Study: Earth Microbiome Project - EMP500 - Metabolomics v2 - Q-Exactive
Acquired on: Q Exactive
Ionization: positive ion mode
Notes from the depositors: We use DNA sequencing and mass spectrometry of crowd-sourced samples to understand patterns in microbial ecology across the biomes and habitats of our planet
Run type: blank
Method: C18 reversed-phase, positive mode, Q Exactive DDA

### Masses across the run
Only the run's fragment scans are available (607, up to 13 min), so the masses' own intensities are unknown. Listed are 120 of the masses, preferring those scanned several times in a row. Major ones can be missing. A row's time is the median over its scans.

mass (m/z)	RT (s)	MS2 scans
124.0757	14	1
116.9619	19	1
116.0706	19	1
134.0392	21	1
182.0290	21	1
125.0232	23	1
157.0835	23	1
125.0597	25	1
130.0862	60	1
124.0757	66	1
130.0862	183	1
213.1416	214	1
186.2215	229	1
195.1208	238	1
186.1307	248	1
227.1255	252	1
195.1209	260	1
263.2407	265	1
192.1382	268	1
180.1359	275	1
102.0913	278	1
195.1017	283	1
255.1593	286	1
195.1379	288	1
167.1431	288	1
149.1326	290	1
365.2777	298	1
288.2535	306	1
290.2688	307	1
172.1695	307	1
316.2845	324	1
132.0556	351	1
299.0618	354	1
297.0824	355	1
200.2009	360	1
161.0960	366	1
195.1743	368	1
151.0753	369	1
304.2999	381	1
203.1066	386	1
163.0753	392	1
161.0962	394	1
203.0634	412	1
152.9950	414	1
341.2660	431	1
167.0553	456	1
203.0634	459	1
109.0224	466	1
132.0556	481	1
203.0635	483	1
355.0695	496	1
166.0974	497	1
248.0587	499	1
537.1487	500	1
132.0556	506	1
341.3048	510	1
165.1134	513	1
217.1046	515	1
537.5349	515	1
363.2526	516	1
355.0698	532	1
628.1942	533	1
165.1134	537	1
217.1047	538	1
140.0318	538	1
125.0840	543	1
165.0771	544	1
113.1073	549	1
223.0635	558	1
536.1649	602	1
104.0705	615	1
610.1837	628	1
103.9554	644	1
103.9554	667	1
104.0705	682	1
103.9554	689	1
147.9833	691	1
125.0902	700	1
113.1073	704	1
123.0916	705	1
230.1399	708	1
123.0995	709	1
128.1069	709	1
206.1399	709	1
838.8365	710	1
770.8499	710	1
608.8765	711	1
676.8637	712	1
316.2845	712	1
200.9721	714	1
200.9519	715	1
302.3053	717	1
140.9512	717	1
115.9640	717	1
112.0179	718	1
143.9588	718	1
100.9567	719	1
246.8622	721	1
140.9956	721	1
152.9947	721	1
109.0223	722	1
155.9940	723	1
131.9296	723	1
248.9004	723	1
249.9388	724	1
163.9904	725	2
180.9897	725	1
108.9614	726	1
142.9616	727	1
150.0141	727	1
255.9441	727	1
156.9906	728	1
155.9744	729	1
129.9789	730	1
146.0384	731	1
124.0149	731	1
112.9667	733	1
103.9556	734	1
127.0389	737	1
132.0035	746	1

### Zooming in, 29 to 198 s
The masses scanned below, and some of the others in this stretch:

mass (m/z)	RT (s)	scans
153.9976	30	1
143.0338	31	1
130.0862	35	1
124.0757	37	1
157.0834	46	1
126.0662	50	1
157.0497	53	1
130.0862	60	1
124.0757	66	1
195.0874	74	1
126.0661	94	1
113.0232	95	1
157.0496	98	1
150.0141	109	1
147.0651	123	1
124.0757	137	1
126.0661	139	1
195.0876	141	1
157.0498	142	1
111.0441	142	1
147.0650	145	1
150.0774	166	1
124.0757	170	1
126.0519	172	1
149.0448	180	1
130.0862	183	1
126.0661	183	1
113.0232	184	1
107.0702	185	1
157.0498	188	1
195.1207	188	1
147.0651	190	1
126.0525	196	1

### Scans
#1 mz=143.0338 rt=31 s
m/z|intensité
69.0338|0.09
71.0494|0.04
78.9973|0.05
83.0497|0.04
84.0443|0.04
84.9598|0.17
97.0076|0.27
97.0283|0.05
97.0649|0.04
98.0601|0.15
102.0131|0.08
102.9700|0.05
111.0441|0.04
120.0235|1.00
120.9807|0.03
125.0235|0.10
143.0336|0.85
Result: Likely formula C6H6O4 ([M+H]+, ion C6H7O4+). Some main peaks are unassigned, so the spectrum may be mixed.

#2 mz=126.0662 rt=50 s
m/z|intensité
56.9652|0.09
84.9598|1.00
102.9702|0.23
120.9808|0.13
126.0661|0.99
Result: Tentative composition C5H8N3O+. This spectrum alone may not be enough to confirm it. Some main peaks are unassigned, so the spectrum may be mixed.

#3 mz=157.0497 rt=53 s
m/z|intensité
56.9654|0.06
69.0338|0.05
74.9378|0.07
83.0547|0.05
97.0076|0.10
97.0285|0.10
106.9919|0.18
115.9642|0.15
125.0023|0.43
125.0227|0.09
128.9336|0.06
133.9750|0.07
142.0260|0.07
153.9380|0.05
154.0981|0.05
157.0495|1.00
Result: Tentative composition C7H9O4+.

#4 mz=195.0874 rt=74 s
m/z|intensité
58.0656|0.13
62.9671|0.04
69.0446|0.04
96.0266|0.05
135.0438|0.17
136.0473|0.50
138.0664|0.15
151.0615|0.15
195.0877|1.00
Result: Tentative composition C8H11N4O2+.

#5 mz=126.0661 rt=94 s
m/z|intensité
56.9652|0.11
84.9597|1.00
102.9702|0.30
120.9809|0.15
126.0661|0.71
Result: Tentative composition C5H8N3O+. This spectrum alone may not be enough to confirm it. Some main peaks are unassigned, so the spectrum may be mixed.

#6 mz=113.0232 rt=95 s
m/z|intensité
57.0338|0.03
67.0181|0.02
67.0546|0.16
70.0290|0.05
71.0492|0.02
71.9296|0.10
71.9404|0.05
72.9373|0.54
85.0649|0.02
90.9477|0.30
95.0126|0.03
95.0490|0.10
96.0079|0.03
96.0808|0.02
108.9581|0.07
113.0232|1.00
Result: Tentative composition C5H5O3+.

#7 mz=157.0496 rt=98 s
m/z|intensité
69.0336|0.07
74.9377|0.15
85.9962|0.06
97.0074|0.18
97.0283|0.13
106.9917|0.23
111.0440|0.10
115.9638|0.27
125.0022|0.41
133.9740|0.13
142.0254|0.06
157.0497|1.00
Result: Tentative composition C7H9O4+. Some main peaks are unassigned, so the spectrum may be mixed.

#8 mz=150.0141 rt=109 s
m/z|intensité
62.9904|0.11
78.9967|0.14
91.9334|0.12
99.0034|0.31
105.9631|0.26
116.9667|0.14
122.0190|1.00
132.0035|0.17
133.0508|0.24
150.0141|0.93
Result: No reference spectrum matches. Formula: undetermined. Losses from the precursor: H2O to 132.0035, CO to 122.0190.

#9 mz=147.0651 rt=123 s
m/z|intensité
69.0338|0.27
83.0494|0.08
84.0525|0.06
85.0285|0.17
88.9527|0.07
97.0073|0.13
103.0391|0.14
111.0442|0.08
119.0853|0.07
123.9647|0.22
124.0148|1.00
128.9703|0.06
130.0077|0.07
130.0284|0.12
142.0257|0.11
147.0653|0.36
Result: The ion is C6H11O4+. Some main peaks are unassigned, so the spectrum may be mixed.

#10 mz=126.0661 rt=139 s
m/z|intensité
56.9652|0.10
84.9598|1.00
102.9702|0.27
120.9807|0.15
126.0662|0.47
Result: Tentative composition C5H8N3O+. This spectrum alone may not be enough to confirm it. Some main peaks are unassigned, so the spectrum may be mixed.

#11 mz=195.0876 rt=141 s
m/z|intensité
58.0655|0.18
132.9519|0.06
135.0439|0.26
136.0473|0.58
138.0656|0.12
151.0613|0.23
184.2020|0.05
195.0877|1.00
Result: Tentative composition C8H11N4O2+.

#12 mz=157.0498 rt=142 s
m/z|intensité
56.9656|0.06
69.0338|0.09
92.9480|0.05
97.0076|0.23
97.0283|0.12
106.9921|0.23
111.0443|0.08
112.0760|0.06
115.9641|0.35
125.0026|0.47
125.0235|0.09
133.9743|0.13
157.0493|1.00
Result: Tentative composition C7H9O4+. Some main peaks are unassigned, so the spectrum may be mixed.

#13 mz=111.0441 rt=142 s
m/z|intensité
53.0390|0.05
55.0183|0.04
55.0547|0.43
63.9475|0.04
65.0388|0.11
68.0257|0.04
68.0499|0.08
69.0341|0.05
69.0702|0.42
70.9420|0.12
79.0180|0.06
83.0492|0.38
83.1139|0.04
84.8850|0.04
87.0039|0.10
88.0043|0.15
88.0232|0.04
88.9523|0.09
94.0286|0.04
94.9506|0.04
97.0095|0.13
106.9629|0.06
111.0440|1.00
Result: The ion is C6H7O2+.

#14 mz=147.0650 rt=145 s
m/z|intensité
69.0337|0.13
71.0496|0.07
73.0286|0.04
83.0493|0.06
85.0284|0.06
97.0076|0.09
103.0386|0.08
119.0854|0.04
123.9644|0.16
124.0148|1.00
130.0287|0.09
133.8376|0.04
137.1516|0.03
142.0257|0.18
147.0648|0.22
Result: The ion is C6H11O4+. Some main peaks are unassigned, so the spectrum may be mixed.

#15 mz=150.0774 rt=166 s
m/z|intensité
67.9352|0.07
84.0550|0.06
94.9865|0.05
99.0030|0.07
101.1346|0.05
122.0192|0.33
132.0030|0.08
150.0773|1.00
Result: Tentative composition C6H8N5+.

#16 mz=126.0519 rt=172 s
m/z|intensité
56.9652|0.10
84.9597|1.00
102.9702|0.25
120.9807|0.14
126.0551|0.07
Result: Reads as inorganic or metal-containing ion.

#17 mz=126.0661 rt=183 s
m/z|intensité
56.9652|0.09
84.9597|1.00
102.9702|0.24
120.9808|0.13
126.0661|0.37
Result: Tentative composition C5H8N3O+. This spectrum alone may not be enough to confirm it. Some main peaks are unassigned, so the spectrum may be mixed.

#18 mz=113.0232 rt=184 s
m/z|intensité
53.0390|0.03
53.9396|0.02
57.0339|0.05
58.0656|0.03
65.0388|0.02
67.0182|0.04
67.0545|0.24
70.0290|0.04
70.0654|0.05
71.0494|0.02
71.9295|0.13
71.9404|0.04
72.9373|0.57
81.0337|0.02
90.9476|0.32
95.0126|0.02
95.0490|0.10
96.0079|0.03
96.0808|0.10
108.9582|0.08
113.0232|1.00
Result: Tentative composition C5H5O3+.

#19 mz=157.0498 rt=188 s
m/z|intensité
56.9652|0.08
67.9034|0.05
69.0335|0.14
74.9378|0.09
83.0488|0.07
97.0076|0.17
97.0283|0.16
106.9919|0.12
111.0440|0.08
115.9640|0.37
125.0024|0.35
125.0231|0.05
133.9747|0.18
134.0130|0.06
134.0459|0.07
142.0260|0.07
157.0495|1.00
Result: Tentative composition C7H9O4+.

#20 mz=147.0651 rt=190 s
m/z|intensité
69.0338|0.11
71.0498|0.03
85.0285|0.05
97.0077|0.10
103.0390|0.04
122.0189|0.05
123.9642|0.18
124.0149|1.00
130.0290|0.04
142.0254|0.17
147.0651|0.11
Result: The ion is C6H11O4+. Some main peaks are unassigned, so the spectrum may be mixed.

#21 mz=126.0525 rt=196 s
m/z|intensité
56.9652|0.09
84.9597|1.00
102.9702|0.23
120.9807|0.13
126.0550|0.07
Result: Reads as inorganic or metal-containing ion.

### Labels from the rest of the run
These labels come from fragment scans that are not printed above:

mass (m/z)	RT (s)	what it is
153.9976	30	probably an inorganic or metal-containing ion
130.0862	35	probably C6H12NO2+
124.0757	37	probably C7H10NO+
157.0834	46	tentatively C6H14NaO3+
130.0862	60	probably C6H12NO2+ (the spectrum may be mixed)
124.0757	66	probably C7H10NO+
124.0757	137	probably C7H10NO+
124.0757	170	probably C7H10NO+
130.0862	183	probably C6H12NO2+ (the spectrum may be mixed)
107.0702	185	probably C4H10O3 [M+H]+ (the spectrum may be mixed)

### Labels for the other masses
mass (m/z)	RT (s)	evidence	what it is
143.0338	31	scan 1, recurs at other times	probably C6H6O4 [M+H]+ (the spectrum may be mixed) (perhaps background, or a peak's tail)
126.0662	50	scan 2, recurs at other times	tentatively C5H8N3O+ (the spectrum may be mixed) (perhaps background, or a peak's tail)
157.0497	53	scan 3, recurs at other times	tentatively C7H9O4+ (perhaps background, or a peak's tail)
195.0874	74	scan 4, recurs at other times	tentatively C8H11N4O2+ (perhaps background, or a peak's tail)
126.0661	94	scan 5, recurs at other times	tentatively C5H8N3O+ (the spectrum may be mixed) (perhaps background, or a peak's tail)
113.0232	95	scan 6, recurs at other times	tentatively C5H5O3+ (perhaps background, or a peak's tail)
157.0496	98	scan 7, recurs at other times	tentatively C7H9O4+ (the spectrum may be mixed) (perhaps background, or a peak's tail)
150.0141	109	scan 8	unassigned
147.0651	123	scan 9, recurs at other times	probably C6H11O4+ (the spectrum may be mixed) (perhaps background, or a peak's tail)
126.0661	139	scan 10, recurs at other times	tentatively C5H8N3O+ (the spectrum may be mixed) (perhaps background, or a peak's tail)
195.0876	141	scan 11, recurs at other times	tentatively C8H11N4O2+ (perhaps background, or a peak's tail)
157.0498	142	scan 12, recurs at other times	tentatively C7H9O4+ (the spectrum may be mixed) (perhaps background, or a peak's tail)
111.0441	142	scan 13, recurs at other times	probably C6H7O2+ (perhaps background, or a peak's tail)
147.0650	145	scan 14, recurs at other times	probably C6H11O4+ (the spectrum may be mixed) (perhaps background, or a peak's tail)
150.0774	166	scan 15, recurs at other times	tentatively C6H8N5+ (perhaps background, or a peak's tail)
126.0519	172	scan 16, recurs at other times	probably an inorganic or metal-containing ion (perhaps background, or a peak's tail)
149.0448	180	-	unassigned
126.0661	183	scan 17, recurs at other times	tentatively C5H8N3O+ (the spectrum may be mixed) (perhaps background, or a peak's tail)
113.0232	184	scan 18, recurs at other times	tentatively C5H5O3+ (perhaps background, or a peak's tail)
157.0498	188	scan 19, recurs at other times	tentatively C7H9O4+ (perhaps background, or a peak's tail)
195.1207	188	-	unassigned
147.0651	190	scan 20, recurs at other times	probably C6H11O4+ (the spectrum may be mixed) (perhaps background, or a peak's tail)
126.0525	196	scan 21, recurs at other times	probably an inorganic or metal-containing ion (perhaps background, or a peak's tail)